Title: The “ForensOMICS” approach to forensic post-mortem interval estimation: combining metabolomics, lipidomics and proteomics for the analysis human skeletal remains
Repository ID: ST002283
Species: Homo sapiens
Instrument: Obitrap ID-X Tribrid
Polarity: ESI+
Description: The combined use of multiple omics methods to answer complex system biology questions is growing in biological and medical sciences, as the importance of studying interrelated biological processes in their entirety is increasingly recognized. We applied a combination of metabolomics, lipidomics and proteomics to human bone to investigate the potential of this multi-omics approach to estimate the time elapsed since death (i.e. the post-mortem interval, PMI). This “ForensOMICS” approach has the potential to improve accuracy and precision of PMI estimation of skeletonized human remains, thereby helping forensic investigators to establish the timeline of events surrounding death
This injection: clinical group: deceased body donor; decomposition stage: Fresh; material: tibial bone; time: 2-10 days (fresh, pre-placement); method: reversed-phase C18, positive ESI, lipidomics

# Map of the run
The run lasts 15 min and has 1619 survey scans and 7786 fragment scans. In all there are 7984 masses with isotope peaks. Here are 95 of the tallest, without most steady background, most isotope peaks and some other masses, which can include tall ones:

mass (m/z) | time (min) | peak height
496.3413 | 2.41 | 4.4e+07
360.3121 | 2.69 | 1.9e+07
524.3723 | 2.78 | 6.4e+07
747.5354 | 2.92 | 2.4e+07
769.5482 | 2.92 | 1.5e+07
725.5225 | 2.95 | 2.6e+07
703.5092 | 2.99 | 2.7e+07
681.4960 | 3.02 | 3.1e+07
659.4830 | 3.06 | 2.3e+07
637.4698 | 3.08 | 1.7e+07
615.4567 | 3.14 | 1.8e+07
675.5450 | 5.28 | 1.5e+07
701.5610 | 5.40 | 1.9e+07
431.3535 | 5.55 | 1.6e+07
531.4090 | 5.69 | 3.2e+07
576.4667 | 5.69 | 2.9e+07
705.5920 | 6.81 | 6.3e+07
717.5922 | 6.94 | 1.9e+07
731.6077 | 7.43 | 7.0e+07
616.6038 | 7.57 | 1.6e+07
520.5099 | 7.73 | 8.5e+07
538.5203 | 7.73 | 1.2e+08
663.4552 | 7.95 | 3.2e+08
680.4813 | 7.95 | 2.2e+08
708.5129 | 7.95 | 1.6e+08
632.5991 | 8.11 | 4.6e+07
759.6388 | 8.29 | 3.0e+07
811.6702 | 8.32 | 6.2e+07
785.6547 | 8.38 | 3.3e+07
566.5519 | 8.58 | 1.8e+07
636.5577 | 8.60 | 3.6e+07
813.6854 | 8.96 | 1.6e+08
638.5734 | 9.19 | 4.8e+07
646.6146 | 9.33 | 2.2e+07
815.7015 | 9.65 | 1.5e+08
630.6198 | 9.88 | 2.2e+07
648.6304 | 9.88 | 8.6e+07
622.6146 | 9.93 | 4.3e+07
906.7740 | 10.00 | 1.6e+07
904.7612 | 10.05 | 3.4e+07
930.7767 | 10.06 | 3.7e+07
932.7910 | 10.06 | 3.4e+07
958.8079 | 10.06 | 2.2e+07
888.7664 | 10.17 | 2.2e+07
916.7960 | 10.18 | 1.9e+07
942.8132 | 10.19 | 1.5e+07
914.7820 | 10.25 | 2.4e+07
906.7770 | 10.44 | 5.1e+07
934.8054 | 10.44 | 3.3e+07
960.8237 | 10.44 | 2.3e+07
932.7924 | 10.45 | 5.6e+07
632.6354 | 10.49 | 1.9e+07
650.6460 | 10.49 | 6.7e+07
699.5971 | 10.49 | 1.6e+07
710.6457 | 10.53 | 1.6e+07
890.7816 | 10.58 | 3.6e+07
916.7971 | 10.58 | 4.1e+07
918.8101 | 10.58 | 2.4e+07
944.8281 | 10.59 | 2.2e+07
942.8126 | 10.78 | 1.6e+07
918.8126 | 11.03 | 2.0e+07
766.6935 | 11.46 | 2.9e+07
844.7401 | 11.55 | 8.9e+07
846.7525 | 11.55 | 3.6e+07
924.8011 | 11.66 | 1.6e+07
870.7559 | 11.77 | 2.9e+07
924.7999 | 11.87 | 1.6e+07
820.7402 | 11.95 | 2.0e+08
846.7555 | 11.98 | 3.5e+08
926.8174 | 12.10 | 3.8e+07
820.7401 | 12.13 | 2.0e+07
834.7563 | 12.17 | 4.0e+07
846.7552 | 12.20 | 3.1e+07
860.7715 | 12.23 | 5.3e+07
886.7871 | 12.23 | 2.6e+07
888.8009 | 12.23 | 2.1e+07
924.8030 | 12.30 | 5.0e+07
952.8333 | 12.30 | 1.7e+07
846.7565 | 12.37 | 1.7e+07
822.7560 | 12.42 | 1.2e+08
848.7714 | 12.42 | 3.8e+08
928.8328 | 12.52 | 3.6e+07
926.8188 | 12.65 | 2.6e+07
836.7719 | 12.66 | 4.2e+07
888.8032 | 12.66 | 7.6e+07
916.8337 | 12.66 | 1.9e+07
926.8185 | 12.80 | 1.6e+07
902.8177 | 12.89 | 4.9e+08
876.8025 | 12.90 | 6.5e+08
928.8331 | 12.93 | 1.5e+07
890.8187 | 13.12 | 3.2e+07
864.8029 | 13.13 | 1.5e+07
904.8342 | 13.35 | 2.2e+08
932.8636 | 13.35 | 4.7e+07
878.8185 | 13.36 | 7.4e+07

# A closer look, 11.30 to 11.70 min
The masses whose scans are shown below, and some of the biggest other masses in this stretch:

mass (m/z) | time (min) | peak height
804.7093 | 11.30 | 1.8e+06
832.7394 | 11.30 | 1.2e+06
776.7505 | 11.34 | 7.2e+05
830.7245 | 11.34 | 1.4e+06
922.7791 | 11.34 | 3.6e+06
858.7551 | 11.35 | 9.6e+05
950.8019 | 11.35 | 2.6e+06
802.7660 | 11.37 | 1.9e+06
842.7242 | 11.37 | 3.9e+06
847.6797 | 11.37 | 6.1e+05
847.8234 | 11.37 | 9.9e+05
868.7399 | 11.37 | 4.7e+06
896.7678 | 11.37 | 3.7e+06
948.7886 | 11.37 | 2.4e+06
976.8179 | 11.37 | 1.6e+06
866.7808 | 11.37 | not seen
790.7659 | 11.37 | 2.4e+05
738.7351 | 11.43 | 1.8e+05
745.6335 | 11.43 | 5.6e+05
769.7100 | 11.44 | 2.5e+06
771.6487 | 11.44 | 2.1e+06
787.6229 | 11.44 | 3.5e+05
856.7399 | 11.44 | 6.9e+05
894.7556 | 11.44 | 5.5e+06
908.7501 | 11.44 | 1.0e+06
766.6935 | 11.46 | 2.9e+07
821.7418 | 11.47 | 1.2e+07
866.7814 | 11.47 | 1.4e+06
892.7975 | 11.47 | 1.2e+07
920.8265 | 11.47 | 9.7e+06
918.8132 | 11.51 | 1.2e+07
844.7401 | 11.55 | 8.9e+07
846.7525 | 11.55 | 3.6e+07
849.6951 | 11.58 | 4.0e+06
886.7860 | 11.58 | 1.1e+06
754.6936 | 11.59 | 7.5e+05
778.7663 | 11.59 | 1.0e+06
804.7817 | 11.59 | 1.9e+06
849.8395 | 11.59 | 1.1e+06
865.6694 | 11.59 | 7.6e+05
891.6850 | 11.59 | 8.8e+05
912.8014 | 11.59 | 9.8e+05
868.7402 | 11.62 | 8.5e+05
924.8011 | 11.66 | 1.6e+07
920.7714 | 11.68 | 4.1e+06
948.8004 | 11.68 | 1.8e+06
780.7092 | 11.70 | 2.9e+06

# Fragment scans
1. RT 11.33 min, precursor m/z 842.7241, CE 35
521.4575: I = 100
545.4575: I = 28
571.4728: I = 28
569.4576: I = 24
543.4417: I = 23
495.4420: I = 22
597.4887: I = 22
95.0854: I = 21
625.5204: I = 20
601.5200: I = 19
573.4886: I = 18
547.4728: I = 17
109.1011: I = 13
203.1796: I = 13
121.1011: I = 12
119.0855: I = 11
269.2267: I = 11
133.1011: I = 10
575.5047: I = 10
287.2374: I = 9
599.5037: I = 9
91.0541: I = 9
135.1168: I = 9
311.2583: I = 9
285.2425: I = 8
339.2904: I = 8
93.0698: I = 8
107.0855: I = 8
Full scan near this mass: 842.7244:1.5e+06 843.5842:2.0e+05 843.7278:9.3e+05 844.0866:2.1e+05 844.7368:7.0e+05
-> Level 3: TG 50:5 | C53H92O6 | [M+NH4]+.
Peak formulas, by exact mass:
91.0541 = C7H7+
93.0698 = C7H9+
95.0854 = C7H11+
107.0855 = C8H11+
109.1011 = C8H13+
119.0855 = C9H11+
121.1011 = C9H13+
135.1168 = C10H15+
203.1796 = C15H23+
269.2267 = C20H29+
285.2425 = C17H33O3+
287.2374 = C20H31O+
311.2583 = C19H35O3+
339.2904 = C21H39O3+
495.4420 = C31H59O4+
521.4575 = C33H61O4+
543.4417 = C35H59O4+
545.4575 = C35H61O4+
547.4728 = C35H63O4+
569.4576 = C37H61O4+
571.4728 = C37H63O4+
573.4886 = C37H65O4+
575.5047 = C37H67O4+
597.4887 = C39H65O4+
599.5037 = C39H67O4+
601.5200 = C39H69O4+
625.5204 = C41H69O4+

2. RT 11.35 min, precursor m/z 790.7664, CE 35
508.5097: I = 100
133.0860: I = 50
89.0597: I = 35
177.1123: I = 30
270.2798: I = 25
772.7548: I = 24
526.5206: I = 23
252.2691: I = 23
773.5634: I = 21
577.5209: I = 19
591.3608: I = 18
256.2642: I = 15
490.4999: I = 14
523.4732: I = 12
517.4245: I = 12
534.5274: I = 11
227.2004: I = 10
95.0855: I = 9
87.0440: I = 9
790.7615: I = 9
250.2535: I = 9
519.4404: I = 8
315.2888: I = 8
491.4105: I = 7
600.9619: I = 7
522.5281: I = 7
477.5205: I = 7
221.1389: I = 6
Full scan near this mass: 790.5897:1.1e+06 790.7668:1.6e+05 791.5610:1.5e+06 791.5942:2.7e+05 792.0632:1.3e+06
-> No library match. No confident formula. Low-mass fragments fit 95.0855 C7H11+, 89.0597 C4H9O2+, 87.0440 C4H7O2+. Possible markers: 89.0597 (polyethylene glycol unit). The spectrum may be mixed.

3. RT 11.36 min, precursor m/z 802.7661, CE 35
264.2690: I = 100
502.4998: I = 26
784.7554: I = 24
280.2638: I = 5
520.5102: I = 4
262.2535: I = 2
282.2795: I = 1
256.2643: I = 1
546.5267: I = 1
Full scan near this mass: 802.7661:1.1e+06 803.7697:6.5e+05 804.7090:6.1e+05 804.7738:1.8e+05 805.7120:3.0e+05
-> C52H100NO4+; most likely C52H99NO4 as [M+H]+. No structure assigned. Class: Fatty Acyls.
Structure candidates for C52H99NO4 [M+H]+, most likely first:
CCCCCCCCC=CCCCCCCCC(=O)OCC(NC(=O)CCCCCCCCCCCCCCC)C(O)C=CCCCCCCCCCCCCC, p=0.45
CCCCCCCCC=CCCCCCCCC(=O)NC(COC(=O)CCCCCCCCCCCCCCC)C(O)C=CCCCCCCCCCCCCC, p=0.07
none of these, p=0.48
Peak formulas, by exact mass:
264.2690 = C18H34N+
280.2638 = C18H34NO+
502.4998 = C34H64NO+
520.5102 = C34H66NO2+
784.7554 = C52H98NO3+

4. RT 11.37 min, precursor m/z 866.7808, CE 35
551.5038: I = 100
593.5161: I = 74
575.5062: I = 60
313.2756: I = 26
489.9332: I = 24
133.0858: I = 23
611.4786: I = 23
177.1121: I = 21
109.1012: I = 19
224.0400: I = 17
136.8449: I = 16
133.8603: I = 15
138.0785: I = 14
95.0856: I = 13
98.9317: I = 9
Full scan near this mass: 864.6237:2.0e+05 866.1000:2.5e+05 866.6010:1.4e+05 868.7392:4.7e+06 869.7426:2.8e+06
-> Composition C53H104NO7+; not identified further. Class: Glycerolipids.
Peak formulas, by exact mass:
95.0856 = C7H11+
109.1012 = C8H13+
313.2756 = C22H35N+•
551.5038 = C35H67O4+
593.5161 = C37H69O5+

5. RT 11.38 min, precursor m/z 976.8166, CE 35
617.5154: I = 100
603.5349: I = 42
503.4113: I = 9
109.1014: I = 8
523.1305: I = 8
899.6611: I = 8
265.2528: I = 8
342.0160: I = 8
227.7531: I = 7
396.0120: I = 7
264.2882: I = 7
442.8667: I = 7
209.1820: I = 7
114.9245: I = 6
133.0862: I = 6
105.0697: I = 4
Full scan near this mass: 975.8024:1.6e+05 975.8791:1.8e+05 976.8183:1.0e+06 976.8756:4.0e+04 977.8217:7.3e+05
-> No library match. No confident formula. Low-mass fragments fit 109.1014 C8H13+.

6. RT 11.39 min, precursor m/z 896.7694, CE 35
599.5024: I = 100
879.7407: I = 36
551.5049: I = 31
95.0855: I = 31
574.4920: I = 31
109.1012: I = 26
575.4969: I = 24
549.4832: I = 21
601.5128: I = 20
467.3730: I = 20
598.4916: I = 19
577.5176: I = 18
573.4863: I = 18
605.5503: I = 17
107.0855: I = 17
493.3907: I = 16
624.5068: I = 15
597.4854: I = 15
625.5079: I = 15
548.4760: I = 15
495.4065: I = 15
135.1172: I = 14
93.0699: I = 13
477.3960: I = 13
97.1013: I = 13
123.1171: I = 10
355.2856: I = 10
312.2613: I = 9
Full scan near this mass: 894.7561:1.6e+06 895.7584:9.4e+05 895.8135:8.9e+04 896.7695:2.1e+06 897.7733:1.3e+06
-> triacylglycerol; TG 54:6; C57H98O6; [M+NH4]+.
Peak formulas, by exact mass:
93.0699 = C7H9+
95.0855 = C7H11+
97.1013 = C7H13+
107.0855 = C8H11+
109.1012 = C8H13+
123.1171 = C9H15+
135.1172 = C10H15+
355.2856 = C21H39O4+
467.3730 = C28H51O5+
477.3960 = C33H51NO+•
493.3907 = C30H53O5+
551.5049 = C35H67O4+
573.4863 = C37H65O4+
577.5176 = C37H69O4+
599.5024 = C39H67O4+
605.5503 = C39H73O4+
625.5079 = C40H67NO4+•
879.7407 = C57H99O6+

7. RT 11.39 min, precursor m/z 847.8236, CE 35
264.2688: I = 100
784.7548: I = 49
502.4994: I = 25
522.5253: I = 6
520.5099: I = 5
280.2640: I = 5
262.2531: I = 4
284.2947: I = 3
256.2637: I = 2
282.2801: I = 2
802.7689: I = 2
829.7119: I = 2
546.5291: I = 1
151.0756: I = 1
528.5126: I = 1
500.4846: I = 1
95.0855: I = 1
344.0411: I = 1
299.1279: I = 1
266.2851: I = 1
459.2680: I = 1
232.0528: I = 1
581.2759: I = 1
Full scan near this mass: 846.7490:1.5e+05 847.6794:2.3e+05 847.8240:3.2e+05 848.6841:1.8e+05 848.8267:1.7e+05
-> Ion formula probably C54H107N2O4+.
Structure candidates for C54H103NO4 [M+NH4]+, most likely first:
CCCCCCCCC=CCCCCCCCCCC(=O)OCC(NC(=O)CCCCCCCCCCCCCCC)C(O)C=CCCCCCCCCCCCCC (in silico), p=0.18
none of these, p=0.82
Peak formulas, by exact mass:
262.2531 = C18H32N+
264.2688 = C18H34N+
280.2640 = C18H34NO+
502.4994 = C34H64NO+
520.5099 = C34H66NO2+
522.5253 = C34H68NO2+
784.7548 = C52H98NO3+

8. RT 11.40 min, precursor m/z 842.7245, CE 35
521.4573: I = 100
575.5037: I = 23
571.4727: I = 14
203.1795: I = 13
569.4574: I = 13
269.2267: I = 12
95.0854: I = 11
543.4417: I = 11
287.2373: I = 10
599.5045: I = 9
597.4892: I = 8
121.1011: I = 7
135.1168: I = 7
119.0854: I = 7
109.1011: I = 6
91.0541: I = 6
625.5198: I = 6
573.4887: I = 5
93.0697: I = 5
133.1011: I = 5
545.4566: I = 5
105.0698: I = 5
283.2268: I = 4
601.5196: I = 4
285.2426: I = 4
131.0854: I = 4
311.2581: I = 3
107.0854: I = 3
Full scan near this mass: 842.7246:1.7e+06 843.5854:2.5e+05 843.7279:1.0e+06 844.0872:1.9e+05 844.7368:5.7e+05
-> triacylglycerol; TG 50:5; C53H92O6; [M+NH4]+.
Peak formulas, by exact mass:
91.0541 = C7H7+
93.0697 = C7H9+
95.0854 = C7H11+
105.0698 = C8H9+
109.1011 = C8H13+
119.0854 = C9H11+
121.1011 = C9H13+
135.1168 = C10H15+
203.1795 = C15H23+
269.2267 = C20H29+
283.2268 = C17H31O3+
285.2426 = C17H33O3+
287.2373 = C20H31O+
521.4573 = C33H61O4+
543.4417 = C35H59O4+
545.4566 = C35H61O4+
569.4574 = C37H61O4+
571.4727 = C37H63O4+
573.4887 = C37H65O4+
575.5037 = C37H67O4+
597.4892 = C39H65O4+
599.5045 = C39H67O4+
601.5196 = C39H69O4+
625.5198 = C41H69O4+

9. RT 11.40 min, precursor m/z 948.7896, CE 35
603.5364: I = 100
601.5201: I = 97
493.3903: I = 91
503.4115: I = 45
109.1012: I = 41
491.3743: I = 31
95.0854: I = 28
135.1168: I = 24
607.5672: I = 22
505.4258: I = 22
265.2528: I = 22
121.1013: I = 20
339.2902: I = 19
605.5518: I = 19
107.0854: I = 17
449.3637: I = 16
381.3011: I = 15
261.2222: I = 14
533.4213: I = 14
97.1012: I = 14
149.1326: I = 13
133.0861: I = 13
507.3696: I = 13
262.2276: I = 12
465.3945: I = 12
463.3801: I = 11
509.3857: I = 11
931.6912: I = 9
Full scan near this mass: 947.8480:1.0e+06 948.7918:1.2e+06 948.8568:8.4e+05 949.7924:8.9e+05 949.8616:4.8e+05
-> Ion formula probably C61H104NO6+.

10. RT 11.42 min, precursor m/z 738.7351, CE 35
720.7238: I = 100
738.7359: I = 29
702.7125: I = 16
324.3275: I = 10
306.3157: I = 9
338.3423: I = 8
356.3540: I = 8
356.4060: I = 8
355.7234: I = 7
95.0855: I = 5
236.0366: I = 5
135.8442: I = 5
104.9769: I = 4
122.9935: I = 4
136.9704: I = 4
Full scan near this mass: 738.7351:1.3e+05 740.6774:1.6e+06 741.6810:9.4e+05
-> Tentatively the lipid Cer 47:0;O3 (C47H95NO4, [M+H]+).
Peak formulas, by exact mass:
95.0855 = C7H11+
306.3157 = C21H40N+
324.3275 = C21H42NO+
338.3423 = C22H44NO+
702.7125 = C47H92NO2+
720.7238 = C47H94NO3+
738.7359 = precursor

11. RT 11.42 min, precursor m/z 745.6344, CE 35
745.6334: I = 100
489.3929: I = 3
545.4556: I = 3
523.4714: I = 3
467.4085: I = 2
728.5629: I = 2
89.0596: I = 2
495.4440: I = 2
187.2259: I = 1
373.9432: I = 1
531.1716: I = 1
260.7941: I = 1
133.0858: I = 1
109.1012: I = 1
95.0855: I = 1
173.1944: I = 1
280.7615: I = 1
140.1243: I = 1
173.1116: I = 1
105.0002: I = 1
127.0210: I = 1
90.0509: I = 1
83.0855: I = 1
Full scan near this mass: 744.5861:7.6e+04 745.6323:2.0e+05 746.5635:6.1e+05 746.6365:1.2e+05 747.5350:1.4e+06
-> Composition C45H86NaO6+; not identified further. A better scan would help confirm this.

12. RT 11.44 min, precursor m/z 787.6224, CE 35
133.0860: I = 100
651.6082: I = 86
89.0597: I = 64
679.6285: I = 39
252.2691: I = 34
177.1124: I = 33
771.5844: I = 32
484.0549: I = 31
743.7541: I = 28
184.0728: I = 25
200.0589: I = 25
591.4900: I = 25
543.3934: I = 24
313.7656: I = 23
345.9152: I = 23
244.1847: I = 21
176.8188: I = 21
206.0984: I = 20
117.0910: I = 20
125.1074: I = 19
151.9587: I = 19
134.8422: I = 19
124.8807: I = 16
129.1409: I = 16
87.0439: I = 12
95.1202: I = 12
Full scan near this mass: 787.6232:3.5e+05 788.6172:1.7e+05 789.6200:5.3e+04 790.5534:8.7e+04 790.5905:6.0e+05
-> Composition C47H88KO6+; not identified further. Another ion of the same compound would help confirm this.

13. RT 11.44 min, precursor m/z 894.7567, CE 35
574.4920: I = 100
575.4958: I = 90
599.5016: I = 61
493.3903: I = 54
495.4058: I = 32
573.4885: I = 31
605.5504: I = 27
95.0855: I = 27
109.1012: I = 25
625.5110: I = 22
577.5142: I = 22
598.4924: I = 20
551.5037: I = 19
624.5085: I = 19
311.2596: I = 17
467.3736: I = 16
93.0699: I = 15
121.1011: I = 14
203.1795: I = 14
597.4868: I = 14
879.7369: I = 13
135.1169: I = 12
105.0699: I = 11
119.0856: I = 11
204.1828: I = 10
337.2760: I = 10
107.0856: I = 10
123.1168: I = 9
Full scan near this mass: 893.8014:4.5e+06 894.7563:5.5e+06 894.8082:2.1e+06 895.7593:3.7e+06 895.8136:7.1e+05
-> Lipid: TG 54:7 (C57H96O6, [M+NH4]+). Sum composition; the individual chains are not resolved.
Peak formulas, by exact mass:
93.0699 = C7H9+
95.0855 = C7H11+
105.0699 = C8H9+
107.0856 = C8H11+
109.1012 = C8H13+
119.0856 = C9H11+
121.1011 = C9H13+
123.1168 = C9H15+
135.1169 = C10H15+
203.1795 = C15H23+
311.2596 = C22H33N+•
337.2760 = C24H35N+•
467.3736 = C28H51O5+
493.3903 = C30H53O5+
495.4058 = C30H55O5+
551.5037 = C35H67O4+
573.4885 = C37H65O4+
597.4868 = C39H65O4+
599.5016 = C39H67O4+
605.5504 = C39H73O4+

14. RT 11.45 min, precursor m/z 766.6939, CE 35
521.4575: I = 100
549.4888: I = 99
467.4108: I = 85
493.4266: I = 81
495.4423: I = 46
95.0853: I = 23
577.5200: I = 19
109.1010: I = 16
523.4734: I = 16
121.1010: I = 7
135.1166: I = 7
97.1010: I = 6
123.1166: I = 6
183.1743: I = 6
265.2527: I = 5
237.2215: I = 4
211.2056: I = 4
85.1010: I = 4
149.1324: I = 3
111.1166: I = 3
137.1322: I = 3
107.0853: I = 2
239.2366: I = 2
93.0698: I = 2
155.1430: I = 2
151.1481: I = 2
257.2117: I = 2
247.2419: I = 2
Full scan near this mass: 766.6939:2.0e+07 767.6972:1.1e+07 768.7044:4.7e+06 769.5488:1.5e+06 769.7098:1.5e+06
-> Appears at about the same time as scan 12, and the two masses fit one molecule, C47H88O6, as [M+K]+ there and [M+NH4]+ here. triacylglycerol; TG 44:1; C47H88O6; [M+NH4]+.
Peak formulas, by exact mass:
95.0853 = C7H11+
97.1010 = C7H13+
109.1010 = C8H13+
121.1010 = C9H13+
123.1166 = C9H15+
135.1166 = C10H15+
183.1743 = C12H23O+
237.2215 = C16H29O+
265.2527 = C18H33O+
467.4108 = C29H55O4+
493.4266 = C31H57O4+
495.4423 = C31H59O4+
521.4575 = C33H61O4+
523.4734 = C33H63O4+
549.4888 = C35H65O4+
577.5200 = C37H69O4+

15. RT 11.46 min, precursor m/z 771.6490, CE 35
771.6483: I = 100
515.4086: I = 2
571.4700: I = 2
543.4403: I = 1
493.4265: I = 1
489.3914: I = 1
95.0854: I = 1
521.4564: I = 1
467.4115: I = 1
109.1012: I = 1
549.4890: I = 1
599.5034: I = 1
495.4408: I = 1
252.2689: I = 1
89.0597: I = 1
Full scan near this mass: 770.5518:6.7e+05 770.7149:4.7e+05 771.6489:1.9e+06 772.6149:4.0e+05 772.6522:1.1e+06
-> Appears at about the same time as scan 14, and together they fit one molecule, C47H88O6, as [M+NH4]+ there and [M+Na]+ here. That would make the ion C47H88NaO6+.
Peak formulas, by exact mass:
95.0854 = C7H11+
109.1012 = C8H13+
467.4115 = C29H55O4+
489.3914 = C29H54NaO4+
493.4265 = C31H57O4+
495.4408 = C31H59O4+
515.4086 = C31H56NaO4+
521.4564 = C33H61O4+
543.4403 = C33H60NaO4+
549.4890 = C35H65O4+
571.4700 = C35H64NaO4+
599.5034 = C37H68NaO4+
771.6483 = precursor

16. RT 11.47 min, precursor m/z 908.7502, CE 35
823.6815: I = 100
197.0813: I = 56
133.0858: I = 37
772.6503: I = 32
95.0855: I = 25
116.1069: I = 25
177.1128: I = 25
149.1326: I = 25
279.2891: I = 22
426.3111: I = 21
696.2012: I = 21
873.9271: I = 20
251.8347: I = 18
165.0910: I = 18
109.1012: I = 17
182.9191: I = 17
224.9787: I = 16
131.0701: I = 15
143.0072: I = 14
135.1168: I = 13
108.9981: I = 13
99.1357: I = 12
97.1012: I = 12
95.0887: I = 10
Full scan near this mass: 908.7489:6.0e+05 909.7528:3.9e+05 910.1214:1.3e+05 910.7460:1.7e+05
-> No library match. No confident formula. Low-mass fragments fit 149.1326 C11H17+, 135.1168 C10H15+, 131.0701 C6H11O3+, 116.1069 C6H14NO+, 109.1012 C8H13+, 97.1012 C7H13+, 95.0855 C7H11+.

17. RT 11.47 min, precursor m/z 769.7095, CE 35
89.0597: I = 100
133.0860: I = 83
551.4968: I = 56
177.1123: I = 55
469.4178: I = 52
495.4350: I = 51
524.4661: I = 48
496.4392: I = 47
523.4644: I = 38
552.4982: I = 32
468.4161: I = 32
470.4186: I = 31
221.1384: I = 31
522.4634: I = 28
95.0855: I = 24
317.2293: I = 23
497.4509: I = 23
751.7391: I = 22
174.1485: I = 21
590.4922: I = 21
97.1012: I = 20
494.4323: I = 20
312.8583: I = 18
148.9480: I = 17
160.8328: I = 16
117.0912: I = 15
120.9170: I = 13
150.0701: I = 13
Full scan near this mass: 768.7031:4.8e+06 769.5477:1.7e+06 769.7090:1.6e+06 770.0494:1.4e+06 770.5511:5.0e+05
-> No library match. No confident formula. Low-mass fragments fit 117.0912 C6H13O2+, 97.1012 C7H13+, 95.0855 C7H11+, 89.0597 C4H9O2+. Possible markers: 89.0597 (polyethylene glycol unit). The spectrum may be mixed.

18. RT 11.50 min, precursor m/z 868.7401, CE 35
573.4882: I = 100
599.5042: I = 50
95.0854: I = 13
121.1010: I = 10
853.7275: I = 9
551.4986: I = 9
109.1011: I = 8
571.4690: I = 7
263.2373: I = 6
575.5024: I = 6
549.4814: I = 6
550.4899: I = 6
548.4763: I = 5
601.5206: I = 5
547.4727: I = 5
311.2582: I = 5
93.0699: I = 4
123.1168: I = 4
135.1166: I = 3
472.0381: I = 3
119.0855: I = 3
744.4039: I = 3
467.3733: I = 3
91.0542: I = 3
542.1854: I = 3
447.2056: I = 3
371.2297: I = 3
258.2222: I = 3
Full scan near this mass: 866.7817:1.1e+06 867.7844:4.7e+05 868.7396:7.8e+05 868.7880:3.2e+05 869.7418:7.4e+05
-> Ion formula probably C55H98NO6+.
Peak formulas, by exact mass:
93.0699 = C7H9+
95.0854 = C7H11+
109.1011 = C8H13+
121.1010 = C9H13+
263.2373 = C18H31O+
311.2582 = C19H35O3+
547.4727 = C35H63O4+
573.4882 = C37H65O4+
575.5024 = C37H67O4+
599.5042 = C39H67O4+
601.5206 = C39H69O4+

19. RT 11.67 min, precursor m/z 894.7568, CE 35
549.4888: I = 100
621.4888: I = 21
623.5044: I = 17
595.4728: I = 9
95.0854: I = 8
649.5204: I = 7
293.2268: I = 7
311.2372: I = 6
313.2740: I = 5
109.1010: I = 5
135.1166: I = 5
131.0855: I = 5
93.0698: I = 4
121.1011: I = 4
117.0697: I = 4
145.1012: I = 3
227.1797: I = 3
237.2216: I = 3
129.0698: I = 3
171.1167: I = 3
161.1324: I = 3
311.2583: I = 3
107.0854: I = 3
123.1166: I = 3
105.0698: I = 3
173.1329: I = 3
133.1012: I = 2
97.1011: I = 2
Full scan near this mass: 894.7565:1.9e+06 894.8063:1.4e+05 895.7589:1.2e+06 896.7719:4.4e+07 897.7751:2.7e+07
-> C57H100NO6+; most likely C57H96O6 as [M+NH4]+. No structure assigned. Class: Glycerolipids.
Peak formulas, by exact mass:
93.0698 = C7H9+
95.0854 = C7H11+
109.1010 = C8H13+
117.0697 = C9H9+
121.1011 = C9H13+
131.0855 = C10H11+
135.1166 = C10H15+
293.2268 = C22H29+
311.2372 = C22H31O+
313.2740 = C19H37O3+
549.4888 = C35H65O4+
595.4728 = C39H63O4+
621.4888 = C41H65O4+
623.5044 = C41H67O4+
649.5204 = C43H69O4+

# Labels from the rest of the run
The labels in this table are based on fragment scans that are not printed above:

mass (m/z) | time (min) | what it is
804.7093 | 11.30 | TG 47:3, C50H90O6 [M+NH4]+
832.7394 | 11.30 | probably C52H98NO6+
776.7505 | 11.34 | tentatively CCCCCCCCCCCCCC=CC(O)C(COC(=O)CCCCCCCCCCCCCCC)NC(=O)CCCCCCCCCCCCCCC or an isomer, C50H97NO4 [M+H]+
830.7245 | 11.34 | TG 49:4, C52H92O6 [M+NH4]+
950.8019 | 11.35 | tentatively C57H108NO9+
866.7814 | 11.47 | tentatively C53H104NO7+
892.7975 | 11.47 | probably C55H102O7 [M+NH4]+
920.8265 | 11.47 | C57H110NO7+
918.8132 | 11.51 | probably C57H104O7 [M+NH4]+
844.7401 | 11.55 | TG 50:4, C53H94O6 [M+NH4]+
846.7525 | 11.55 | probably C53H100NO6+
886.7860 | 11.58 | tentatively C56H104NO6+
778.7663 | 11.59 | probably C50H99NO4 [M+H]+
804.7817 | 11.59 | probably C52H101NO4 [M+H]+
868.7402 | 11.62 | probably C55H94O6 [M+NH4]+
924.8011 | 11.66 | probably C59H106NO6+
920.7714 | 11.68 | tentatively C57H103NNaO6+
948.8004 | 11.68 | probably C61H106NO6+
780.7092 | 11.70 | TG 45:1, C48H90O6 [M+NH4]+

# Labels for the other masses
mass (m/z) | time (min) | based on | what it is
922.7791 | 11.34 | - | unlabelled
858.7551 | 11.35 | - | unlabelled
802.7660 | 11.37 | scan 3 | probably C52H99NO4 [M+H]+
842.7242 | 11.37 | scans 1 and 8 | TG 50:5, C53H92O6 [M+NH4]+
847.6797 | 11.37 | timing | probably [M+Na]+ of the molecule that gives 842.7242 (TG 50:5)
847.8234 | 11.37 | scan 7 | tentatively C54H107N2O4+
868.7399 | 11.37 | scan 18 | tentatively C55H98NO6+
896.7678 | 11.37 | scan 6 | TG 54:6, C57H98O6 [M+NH4]+
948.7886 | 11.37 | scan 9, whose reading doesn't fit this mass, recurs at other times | unlabelled (perhaps background, or a peak's tail)
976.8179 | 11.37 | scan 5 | unlabelled
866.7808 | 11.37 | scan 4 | C53H104NO7+ (not in the survey scan, so doubtful)
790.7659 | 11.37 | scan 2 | unlabelled
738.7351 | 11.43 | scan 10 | tentatively Cer 47:0;O3, C47H95NO4 [M+H]+
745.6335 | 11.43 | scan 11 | probably C45H86NaO6+
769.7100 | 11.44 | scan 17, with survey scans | probably an isotope peak of 766.6935
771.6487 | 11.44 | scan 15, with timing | probably [M+Na]+ of the molecule that gives 766.6935 (TG 44:1)
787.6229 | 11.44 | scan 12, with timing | probably [M+K]+ of the molecule that gives 766.6935 (TG 44:1)
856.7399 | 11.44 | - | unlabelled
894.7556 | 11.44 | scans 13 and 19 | TG 54:7, C57H96O6 [M+NH4]+
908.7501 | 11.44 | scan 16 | unlabelled
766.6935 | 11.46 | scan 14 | TG 44:1, C47H88O6 [M+NH4]+
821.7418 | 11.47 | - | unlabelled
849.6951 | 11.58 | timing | probably [M+Na]+ of the molecule that gives 844.7401 (TG 50:4)
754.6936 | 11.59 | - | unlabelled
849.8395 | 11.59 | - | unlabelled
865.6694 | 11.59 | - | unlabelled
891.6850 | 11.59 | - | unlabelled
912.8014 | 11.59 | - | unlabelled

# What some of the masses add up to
- At 11.37 min, 2 masses probably come from one molecule, TG 50:5 (C53H92O6): 842.7242 [M+NH4]+ and 847.6797 [M+Na]+.
- At 11.46 min, 3 masses probably come from one molecule, TG 44:1 (C47H88O6): 766.6935 [M+NH4]+, 771.6487 [M+Na]+ and 787.6229 [M+K]+.
- At 11.55 min, 2 masses probably come from one molecule, TG 50:4 (C53H94O6): 844.7401 [M+NH4]+ and 849.6951 [M+Na]+.